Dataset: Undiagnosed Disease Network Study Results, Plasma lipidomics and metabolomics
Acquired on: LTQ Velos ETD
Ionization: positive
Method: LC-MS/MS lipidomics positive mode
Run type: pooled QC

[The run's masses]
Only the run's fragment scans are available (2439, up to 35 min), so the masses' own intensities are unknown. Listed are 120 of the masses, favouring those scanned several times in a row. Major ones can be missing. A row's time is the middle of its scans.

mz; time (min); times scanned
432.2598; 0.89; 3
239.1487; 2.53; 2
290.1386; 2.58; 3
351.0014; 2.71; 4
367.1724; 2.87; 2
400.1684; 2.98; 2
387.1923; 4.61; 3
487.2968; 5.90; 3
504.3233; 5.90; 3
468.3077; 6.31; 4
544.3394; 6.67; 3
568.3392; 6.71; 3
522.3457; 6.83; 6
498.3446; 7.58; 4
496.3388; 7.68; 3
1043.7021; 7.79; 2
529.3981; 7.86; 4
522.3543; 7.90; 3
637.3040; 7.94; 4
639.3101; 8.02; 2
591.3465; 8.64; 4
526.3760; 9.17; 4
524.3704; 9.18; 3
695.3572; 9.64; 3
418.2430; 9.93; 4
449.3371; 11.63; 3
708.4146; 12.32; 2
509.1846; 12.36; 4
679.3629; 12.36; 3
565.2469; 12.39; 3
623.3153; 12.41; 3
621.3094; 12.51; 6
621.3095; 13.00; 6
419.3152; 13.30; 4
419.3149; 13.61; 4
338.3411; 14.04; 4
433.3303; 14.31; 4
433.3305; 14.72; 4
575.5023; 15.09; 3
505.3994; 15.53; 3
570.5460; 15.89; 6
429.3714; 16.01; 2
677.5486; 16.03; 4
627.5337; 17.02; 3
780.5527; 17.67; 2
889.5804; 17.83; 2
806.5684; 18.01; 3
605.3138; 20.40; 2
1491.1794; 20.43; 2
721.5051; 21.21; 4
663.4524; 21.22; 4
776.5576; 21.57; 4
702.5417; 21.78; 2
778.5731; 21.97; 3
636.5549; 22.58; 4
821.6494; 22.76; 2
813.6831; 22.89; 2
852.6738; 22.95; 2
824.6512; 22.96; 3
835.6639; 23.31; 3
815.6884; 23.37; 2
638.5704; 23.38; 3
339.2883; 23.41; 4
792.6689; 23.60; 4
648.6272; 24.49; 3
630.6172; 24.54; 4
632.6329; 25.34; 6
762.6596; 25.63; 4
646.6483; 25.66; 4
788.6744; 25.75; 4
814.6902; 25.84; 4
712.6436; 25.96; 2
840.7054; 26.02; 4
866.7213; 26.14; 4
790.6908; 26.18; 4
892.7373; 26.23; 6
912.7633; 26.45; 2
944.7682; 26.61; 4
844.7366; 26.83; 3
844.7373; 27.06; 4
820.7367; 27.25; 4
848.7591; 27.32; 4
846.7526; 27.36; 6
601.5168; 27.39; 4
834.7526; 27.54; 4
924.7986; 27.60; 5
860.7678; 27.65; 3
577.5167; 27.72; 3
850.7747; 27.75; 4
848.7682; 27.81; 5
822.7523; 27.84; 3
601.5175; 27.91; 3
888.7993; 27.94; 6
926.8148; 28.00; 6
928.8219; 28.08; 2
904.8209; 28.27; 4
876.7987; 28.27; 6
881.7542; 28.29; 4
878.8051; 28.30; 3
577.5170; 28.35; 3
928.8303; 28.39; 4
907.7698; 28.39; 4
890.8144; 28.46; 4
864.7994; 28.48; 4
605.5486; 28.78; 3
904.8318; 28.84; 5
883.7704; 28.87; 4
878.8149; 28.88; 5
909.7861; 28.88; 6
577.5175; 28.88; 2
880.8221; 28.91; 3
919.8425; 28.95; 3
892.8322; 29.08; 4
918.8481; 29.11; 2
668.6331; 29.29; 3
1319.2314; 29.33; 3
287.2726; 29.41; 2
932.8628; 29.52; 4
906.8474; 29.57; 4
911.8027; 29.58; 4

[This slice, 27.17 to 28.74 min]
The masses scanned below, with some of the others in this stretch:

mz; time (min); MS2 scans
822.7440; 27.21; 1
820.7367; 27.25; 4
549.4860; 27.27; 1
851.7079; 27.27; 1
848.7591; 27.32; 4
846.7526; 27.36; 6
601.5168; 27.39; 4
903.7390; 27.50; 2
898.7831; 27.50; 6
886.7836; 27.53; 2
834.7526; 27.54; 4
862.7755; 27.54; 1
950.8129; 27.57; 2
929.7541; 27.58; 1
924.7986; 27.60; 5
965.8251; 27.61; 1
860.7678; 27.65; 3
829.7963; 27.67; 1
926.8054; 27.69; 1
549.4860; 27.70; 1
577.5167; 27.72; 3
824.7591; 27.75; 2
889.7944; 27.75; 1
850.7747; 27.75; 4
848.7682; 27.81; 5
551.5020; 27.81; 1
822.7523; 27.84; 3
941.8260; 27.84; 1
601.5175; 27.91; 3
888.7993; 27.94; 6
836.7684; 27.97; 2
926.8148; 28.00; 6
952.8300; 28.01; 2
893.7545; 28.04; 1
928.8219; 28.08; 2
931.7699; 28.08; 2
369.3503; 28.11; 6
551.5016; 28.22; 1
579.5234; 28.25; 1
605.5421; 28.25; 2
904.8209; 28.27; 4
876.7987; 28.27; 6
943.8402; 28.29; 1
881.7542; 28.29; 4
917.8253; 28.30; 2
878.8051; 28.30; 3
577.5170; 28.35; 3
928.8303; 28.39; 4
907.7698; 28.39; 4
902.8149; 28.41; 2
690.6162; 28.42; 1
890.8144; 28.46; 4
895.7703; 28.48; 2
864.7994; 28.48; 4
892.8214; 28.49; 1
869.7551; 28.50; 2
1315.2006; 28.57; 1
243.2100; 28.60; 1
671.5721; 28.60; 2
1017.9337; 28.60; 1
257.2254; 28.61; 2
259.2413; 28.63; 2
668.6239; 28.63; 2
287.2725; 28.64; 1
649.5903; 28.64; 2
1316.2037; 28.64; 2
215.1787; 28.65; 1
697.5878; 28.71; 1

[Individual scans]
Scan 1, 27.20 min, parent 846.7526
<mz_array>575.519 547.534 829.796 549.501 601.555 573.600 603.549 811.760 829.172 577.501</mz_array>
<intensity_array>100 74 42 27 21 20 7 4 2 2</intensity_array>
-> Best ion formula, uncertain: C53H100NO6+. This scan alone may not settle the call.

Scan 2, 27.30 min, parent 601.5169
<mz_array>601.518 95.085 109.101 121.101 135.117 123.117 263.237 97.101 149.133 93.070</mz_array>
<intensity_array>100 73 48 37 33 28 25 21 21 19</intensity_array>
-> Likely formula C39H70O5 ([M+H-H2O]+, ion C39H69O4+).
Annotated peaks:
93.070 C7H9+
95.085 C7H11+
97.101 C7H13+
109.101 C8H13+
121.101 C9H13+
123.117 C9H15+
135.117 C10H15+
149.133 C11H17+
263.237 C18H31O+
601.518 precursor

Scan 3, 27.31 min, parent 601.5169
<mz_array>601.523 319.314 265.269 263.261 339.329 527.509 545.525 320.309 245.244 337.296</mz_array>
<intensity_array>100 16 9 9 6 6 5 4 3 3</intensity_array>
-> Formula: undetermined. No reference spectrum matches.

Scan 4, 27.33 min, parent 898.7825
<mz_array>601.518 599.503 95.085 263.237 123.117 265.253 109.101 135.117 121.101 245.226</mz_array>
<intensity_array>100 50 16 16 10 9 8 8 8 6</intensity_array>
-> triacylglycerol; TG 54:5; C57H100O6; [M+NH4]+.
Annotated peaks:
95.085 C7H11+
109.101 C8H13+
121.101 C9H13+
123.117 C9H15+
135.117 C10H15+
245.226 C18H29+
263.237 C18H31O+
265.253 C18H33O+
599.503 C39H67O4+
601.518 C39H69O4+

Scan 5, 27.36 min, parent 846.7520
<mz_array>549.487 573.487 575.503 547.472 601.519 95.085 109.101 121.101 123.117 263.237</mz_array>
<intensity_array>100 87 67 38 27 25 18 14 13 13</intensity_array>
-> Level 3: TG 50:3 | C53H96O6 | [M+NH4]+. Sum composition; the individual chains are not resolved.
Annotated peaks:
95.085 C7H11+
109.101 C8H13+
121.101 C9H13+
123.117 C9H15+
263.237 C18H31O+
547.472 C35H63O4+
549.487 C35H65O4+
573.487 C37H65O4+
575.503 C37H67O4+
601.519 C39H69O4+

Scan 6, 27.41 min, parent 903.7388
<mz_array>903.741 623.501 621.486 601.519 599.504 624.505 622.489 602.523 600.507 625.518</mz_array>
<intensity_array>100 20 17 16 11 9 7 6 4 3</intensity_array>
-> Appears at about the same time as scan 4, and the two masses fit one molecule, C57H100O6, as [M+NH4]+ there and [M+Na]+ here. The ion is then C57H100NaO6+.
Annotated peaks:
599.504 C39H67O4+
601.519 C39H69O4+
903.741 precursor

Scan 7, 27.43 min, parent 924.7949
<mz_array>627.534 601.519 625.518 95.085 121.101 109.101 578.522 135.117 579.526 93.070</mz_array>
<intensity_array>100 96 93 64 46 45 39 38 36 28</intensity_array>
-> triacylglycerol; TG 56:6; C59H102O6; [M+NH4]+.
Annotated peaks:
93.070 C7H9+
95.085 C7H11+
109.101 C8H13+
121.101 C9H13+
135.117 C10H15+
601.519 C39H69O4+
625.518 C41H69O4+
627.534 C41H71O4+

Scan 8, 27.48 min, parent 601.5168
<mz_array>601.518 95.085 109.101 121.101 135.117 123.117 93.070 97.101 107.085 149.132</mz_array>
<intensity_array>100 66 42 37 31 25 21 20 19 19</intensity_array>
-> Likely formula C39H70O5 ([M+H-H2O]+, ion C39H69O4+).
Annotated peaks:
93.070 C7H9+
95.085 C7H11+
97.101 C7H13+
107.085 C8H11+
109.101 C8H13+
121.101 C9H13+
123.117 C9H15+
135.117 C10H15+
149.132 C11H17+
601.518 precursor

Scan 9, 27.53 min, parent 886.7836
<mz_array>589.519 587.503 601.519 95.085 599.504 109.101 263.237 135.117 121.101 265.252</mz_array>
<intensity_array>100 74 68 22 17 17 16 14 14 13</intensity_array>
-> triacylglycerol; TG 53:4; C56H100O6; [M+NH4]+.
Annotated peaks:
95.085 C7H11+
109.101 C8H13+
121.101 C9H13+
135.117 C10H15+
263.237 C18H31O+
265.252 C18H33O+
587.503 C38H67O4+
589.519 C38H69O4+
599.504 C39H67O4+
601.519 C39H69O4+

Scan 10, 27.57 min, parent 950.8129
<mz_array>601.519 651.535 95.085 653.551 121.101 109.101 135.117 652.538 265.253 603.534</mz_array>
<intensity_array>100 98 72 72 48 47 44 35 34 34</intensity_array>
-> [M+NH4]+ of TG 58:7, C61H104O6 (rule-based lipid annotation).
Annotated peaks:
95.085 C7H11+
109.101 C8H13+
121.101 C9H13+
135.117 C10H15+
265.253 C18H33O+
601.519 C39H69O4+
603.534 C39H71O4+
651.535 C43H71O4+
653.551 C43H73O4+

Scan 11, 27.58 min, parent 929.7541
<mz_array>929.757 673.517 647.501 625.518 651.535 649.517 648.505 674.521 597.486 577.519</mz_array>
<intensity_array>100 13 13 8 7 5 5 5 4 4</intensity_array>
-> Elutes with scan 7, and the two masses fit one molecule, C59H102O6, as [M+NH4]+ there and [M+Na]+ here. That would make the ion C59H102NaO6+.
Annotated peaks:
577.519 C37H69O4+
651.535 C43H71O4+
673.517 C43H70NaO4+
929.757 precursor

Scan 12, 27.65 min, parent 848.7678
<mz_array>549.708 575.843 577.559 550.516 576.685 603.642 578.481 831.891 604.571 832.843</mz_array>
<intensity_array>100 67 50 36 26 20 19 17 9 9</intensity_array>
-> Best ion formula, uncertain: C53H102NO6+. This scan alone may not settle the call.

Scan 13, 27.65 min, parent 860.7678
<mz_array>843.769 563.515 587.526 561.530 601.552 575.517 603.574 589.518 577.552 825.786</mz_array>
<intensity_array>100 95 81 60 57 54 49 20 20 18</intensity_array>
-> Best ion formula, uncertain: C54H102NO6+.

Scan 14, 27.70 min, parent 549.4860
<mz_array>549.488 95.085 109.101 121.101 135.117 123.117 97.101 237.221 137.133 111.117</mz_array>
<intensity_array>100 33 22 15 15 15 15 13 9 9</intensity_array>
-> The ion is C35H65O4+. Likely class: Glycerolipids.
Annotated peaks:
95.085 C7H11+
97.101 C7H13+
109.101 C8H13+
111.117 C8H15+
121.101 C9H13+
123.117 C9H15+
135.117 C10H15+
137.133 C10H17+
237.221 C16H29O+
549.488 precursor

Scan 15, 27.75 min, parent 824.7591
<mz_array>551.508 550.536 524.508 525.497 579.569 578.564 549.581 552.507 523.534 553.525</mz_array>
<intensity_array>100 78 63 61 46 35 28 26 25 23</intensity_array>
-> Best ion formula, uncertain: C51H100NO6+. The selected precursor is its M+2 isotope peak.

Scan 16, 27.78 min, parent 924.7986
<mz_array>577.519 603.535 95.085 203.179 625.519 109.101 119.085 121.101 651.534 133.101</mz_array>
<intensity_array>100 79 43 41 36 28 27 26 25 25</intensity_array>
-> [M+NH4]+ of TG 56:6, C59H102O6 (rule-based lipid annotation).
Annotated peaks:
95.085 C7H11+
109.101 C8H13+
119.085 C9H11+
121.101 C9H13+
133.101 C10H13+
203.179 C15H23+
577.519 C37H69O4+
603.535 C39H71O4+
625.519 C41H69O4+
651.534 C43H71O4+

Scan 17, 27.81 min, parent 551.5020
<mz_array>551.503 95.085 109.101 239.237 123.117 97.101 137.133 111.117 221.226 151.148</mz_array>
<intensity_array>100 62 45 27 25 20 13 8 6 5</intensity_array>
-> Precursor ion composition C35H67O4+; no structure assigned.
Annotated peaks:
95.085 C7H11+
97.101 C7H13+
109.101 C8H13+
111.117 C8H15+
123.117 C9H15+
137.133 C10H17+
151.148 C11H19+
221.226 C16H29+
239.237 C16H31O+
551.503 precursor

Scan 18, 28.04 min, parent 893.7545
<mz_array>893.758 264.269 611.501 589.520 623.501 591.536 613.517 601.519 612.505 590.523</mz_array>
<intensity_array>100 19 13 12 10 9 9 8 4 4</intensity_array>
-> The ion is C56H102NaO6+. Likely class: Glycerolipids.
Annotated peaks:
589.520 C38H69O4+
591.536 C38H71O4+
601.519 C39H69O4+
623.501 C39H68NaO4+
893.758 precursor

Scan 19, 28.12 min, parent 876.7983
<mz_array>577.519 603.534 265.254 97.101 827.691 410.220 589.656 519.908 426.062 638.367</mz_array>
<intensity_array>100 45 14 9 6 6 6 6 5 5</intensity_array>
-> Lipid: TG 52:2 (C55H102O6, [M+NH4]+).
Annotated peaks:
97.101 C7H13+
577.519 C37H69O4+
603.534 C39H71O4+

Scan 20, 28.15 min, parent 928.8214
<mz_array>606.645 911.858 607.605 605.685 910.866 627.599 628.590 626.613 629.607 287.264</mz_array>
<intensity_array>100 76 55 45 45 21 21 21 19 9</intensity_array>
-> Best ion formula, uncertain: C59H108NO6+. The selected precursor is its M+2 isotope peak.

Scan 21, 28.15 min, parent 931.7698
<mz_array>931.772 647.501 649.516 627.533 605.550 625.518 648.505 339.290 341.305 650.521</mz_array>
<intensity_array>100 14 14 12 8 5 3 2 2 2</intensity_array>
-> Likely formula C59H104O6 ([M+Na]+, ion C59H104NaO6+).
Annotated peaks:
339.290 C21H39O3+
341.305 C21H41O3+
647.501 C41H68NaO4+
931.772 precursor

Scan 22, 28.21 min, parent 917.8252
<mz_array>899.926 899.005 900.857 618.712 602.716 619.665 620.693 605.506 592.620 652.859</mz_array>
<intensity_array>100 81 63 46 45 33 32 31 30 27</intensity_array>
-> Best ion formula, uncertain: C57H109N2O6+. This ion alone may not settle the call.

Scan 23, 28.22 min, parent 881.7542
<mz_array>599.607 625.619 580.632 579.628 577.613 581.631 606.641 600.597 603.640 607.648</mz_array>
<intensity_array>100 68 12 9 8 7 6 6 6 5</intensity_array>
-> Comes out with scan 19, and the two masses fit one molecule, C55H102O6, as [M+NH4]+ there and [M+Na]+ here. The ion is then C55H102NaO6+.
Annotated peaks:
599.607 C40H80NaO+

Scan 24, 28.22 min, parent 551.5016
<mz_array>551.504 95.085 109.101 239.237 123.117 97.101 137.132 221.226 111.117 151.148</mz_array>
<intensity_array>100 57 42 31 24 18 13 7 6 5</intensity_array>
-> The ion is C35H67O4+. Likely class: Glycerolipids.
Annotated peaks:
95.085 C7H11+
97.101 C7H13+
109.101 C8H13+
111.117 C8H15+
123.117 C9H15+
137.132 C10H17+
151.148 C11H19+
221.226 C16H29+
239.237 C16H31O+
551.504 precursor

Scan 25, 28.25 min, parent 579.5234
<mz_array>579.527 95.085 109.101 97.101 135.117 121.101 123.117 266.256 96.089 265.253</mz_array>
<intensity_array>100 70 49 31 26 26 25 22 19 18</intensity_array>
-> Fragments with one fitting formula: 135.117 C10H15+, 123.117 C9H15+, 121.101 C9H13+, 109.101 C8H13+, 97.101 C7H13+, 95.085 C7H11+. Candidate ion formulas, none certain: C39H67N2O+, score 0.33. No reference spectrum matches.

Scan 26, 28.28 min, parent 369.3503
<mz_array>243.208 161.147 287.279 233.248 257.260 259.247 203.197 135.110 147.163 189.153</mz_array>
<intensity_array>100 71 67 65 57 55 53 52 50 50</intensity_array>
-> The ion is C27H45+. This scan alone may not settle the call. Some main peaks are unassigned, so the spectrum may be mixed.

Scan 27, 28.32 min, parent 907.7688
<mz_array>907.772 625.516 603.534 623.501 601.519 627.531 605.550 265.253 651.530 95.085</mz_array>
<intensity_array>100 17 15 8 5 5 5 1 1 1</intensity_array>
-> Likely formula C57H104O6 ([M+Na]+, ion C57H104NaO6+).
Annotated peaks:
95.085 C7H11+
265.253 C18H33O+
601.519 C39H69O4+
623.501 C39H68NaO4+
651.530 C41H72NaO4+
907.772 precursor

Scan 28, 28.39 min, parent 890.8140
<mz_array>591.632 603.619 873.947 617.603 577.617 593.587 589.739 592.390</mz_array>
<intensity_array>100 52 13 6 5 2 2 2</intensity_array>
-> Best ion formula, uncertain: C56H108NO6+. This scan alone may not settle the call.

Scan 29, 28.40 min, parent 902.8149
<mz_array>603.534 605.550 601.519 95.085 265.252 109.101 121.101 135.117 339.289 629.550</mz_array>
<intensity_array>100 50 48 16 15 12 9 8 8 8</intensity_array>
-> Appears at about the same time as scan 27, and together they fit one molecule, C57H104O6, as [M+Na]+ there and [M+NH4]+ here. [M+NH4]+ of TG 54:3, C57H104O6 (rule-based lipid annotation).
Annotated peaks:
95.085 C7H11+
109.101 C8H13+
121.101 C9H13+
135.117 C10H15+
265.252 C18H33O+
339.289 C21H39O3+
601.519 C39H69O4+
603.534 C39H71O4+
605.550 C39H73O4+
629.550 C41H73O4+

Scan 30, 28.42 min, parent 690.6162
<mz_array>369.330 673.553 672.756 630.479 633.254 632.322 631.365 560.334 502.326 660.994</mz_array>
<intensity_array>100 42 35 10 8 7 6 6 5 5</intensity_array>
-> Best ion formula, uncertain: C47H80NO2+. This scan alone may not settle the call. Some main peaks are unassigned, so the spectrum may be mixed.

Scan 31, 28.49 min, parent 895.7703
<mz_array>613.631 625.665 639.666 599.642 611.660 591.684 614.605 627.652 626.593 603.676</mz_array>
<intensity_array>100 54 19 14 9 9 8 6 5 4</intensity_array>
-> Likely formula C56H104O6 ([M+Na]+, ion C56H104NaO6+). Likely class: Glycerolipids. This scan alone may not settle the call.
Annotated peaks:
613.631 C43H81O+
625.665 C45H85+
639.666 C42H87O3+

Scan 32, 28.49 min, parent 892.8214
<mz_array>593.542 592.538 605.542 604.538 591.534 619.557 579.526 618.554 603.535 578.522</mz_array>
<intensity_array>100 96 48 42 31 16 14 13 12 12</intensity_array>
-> The ion is C56H108NO6+. The selected precursor is its M+2 isotope peak.

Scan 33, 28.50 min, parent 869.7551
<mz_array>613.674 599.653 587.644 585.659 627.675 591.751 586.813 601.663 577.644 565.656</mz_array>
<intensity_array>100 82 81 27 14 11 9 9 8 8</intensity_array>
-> The ion is C54H102NaO6+. This scan alone may not settle the call.

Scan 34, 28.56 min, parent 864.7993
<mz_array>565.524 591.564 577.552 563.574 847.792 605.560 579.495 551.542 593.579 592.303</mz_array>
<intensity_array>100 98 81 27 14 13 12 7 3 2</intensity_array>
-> Best ion formula, uncertain: C54H106NO6+. This scan alone may not settle the call.

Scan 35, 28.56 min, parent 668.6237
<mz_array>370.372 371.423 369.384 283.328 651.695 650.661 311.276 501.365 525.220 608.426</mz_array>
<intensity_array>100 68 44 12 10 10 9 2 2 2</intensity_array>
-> Best ion formula, uncertain: C45H80NO2+. The selected precursor is its M+2 isotope peak.

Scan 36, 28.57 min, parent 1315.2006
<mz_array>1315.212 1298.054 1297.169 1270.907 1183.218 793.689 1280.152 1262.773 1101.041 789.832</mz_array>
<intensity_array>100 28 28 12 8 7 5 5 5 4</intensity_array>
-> The ion is C90H156NO4+. This ion alone may not settle the call.

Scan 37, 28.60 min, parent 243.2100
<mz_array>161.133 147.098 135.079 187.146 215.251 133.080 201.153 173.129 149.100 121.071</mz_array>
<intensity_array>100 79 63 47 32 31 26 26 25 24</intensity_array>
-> The ion is C18H27+. This scan alone may not settle the call. Some main peaks are unassigned, so the spectrum may be mixed.

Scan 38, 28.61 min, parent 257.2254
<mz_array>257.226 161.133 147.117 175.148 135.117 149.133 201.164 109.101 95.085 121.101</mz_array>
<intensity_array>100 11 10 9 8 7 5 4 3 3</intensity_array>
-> The ion is C19H29+. Likely class: Steroids and steroid derivatives.
Annotated peaks:
95.085 C7H11+
109.101 C8H13+
121.101 C9H13+
135.117 C10H15+
147.117 C11H15+
149.133 C11H17+
161.133 C12H17+
175.148 C13H19+
201.164 C15H21+
257.226 precursor

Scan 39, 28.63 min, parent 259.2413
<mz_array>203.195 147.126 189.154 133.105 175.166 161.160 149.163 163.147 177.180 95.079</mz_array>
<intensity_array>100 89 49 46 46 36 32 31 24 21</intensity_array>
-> The ion is C19H31+. This scan alone may not settle the call. Some main peaks are unassigned, so the spectrum may be mixed.

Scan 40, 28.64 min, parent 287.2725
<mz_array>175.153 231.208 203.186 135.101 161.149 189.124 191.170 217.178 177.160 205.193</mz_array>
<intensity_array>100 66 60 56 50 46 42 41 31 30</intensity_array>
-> Formula: undetermined. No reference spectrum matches.

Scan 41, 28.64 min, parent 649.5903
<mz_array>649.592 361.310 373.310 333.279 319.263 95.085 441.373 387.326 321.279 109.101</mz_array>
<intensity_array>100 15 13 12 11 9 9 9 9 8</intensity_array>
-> A weak lead: CE 18:2, C45H76O2, [M+H]+.
Annotated peaks:
95.085 C7H11+
109.101 C8H13+
319.263 C21H35O2+
321.279 C21H37O2+
333.279 C22H37O2+
361.310 C24H41O2+
373.310 C25H41O2+
387.326 C26H43O2+
441.373 C30H49O2+
649.592 precursor

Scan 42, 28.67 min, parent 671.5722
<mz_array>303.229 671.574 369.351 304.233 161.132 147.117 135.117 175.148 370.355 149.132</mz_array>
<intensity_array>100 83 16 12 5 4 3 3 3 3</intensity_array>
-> Elutes with scan 41, and together they fit one molecule, C45H76O2, as [M+H]+ there and [M+Na]+ here. Tentative: CE 18:2 (C45H76O2, [M+Na]+). The chain is known only by its carbons and double bonds. Belongs to cholesteryl ester.
Annotated peaks:
161.132 C12H17+
303.229 C18H32NaO2+
369.351 C27H45+
671.574 precursor

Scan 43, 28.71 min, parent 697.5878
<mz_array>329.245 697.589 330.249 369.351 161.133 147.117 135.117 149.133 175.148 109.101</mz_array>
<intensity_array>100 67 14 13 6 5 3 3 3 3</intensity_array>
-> Likely formula C47H78O2 ([M+Na]+, ion C47H78NaO2+).
Annotated peaks:
147.117 C11H15+
161.133 C12H17+
329.245 C20H34NaO2+
369.351 C27H45+
697.589 precursor

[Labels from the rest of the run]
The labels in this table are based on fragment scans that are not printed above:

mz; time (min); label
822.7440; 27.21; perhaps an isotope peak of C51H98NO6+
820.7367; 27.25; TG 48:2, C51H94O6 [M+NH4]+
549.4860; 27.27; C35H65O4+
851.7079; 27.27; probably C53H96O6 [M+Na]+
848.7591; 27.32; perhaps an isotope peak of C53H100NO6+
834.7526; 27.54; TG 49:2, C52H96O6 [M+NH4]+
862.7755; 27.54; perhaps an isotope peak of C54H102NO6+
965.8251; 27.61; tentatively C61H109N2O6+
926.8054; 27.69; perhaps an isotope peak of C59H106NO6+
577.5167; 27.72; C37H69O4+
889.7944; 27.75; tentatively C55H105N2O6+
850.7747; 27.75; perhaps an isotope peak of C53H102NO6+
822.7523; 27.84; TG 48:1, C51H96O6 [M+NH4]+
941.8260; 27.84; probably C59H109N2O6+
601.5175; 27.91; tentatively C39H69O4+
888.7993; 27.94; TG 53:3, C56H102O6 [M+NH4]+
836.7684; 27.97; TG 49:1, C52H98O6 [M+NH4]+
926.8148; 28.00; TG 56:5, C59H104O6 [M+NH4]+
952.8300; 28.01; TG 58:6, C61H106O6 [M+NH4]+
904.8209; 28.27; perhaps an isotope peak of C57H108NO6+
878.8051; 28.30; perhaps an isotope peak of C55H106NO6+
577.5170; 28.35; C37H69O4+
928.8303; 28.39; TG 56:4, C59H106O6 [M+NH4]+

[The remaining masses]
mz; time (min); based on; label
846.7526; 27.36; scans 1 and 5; TG 50:3, C53H96O6 [M+NH4]+
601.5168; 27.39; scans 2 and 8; probably C39H70O5 [M+H-H2O]+
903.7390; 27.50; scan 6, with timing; probably [M+Na]+ of the molecule that gives 898.7831 (TG 54:5)
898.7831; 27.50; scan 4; TG 54:5, C57H100O6 [M+NH4]+
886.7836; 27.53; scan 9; TG 53:4, C56H100O6 [M+NH4]+
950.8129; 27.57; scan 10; TG 58:7, C61H104O6 [M+NH4]+
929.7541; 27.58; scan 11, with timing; probably [M+Na]+ of the molecule that gives 924.7986 (TG 56:6)
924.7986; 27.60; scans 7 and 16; TG 56:6, C59H102O6 [M+NH4]+
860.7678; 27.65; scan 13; tentatively C54H102NO6+
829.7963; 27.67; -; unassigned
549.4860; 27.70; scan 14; C35H65O4+
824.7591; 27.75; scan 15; perhaps an isotope peak of C51H100NO6+
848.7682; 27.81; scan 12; tentatively C53H102NO6+
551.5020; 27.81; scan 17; C35H67O4+
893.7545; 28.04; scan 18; C56H102NaO6+
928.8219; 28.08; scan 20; perhaps an isotope peak of C59H108NO6+
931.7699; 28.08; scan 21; probably C59H104O6 [M+Na]+
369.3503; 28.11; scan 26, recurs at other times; probably C27H45+ (the spectrum may be mixed) (perhaps background, or a peak's tail)
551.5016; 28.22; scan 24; C35H67O4+
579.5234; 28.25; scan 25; unassigned
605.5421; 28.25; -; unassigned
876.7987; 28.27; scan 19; TG 52:2, C55H102O6 [M+NH4]+
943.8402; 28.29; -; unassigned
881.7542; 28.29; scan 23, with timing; probably [M+Na]+ of the molecule that gives 876.7987 (TG 52:2)
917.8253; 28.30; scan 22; tentatively C57H109N2O6+
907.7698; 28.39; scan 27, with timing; probably [M+Na]+ of the molecule that gives 902.8149 (TG 54:3)
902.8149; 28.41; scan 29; TG 54:3, C57H104O6 [M+NH4]+
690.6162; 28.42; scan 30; tentatively C47H80NO2+ (the spectrum may be mixed)
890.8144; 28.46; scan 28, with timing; probably [M+NH4]+ of the molecule that gives 895.7703 (C56H104O6)
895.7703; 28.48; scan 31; probably C56H104O6 [M+Na]+
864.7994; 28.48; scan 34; tentatively C54H106NO6+
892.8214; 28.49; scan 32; perhaps an isotope peak of C56H108NO6+
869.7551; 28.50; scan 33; probably C54H102NaO6+
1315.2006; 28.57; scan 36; probably C90H156NO4+
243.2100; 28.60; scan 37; probably C18H27+ (the spectrum may be mixed)
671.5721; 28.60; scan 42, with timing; probably [M+Na]+ of the molecule that gives 649.5903 (tentatively CE 18:2)
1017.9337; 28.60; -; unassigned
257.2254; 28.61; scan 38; C19H29+
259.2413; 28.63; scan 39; probably C19H31+ (the spectrum may be mixed)
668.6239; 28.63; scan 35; perhaps an isotope peak of C45H80NO2+
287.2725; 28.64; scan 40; unassigned
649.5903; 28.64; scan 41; tentatively CE 18:2, C45H76O2 [M+H]+
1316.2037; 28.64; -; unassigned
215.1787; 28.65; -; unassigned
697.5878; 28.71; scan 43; probably C47H78O2 [M+Na]+

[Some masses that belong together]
- At 27.50 min, 2 masses probably come from one molecule, TG 54:5 (C57H100O6): 898.7831 [M+NH4]+ and 903.7390 [M+Na]+.
- At 27.60 min, 2 masses probably come from one molecule, TG 56:6 (C59H102O6): 924.7986 [M+NH4]+ and 929.7541 [M+Na]+.
- At 28.27 min, 2 masses probably come from one molecule, TG 52:2 (C55H102O6): 876.7987 [M+NH4]+ and 881.7542 [M+Na]+.
- At 28.41 min, 2 masses probably come from one molecule, TG 54:3 (C57H104O6): 902.8149 [M+NH4]+ and 907.7698 [M+Na]+.
- At 28.48 min, 2 masses probably come from one molecule, C56H104O6: 895.7703 [M+Na]+ and 890.8144 [M+NH4]+.
- At 28.64 min, 2 masses probably come from one molecule, tentatively CE 18:2 (C45H76O2): 649.5903 [M+H]+ and 671.5721 [M+Na]+.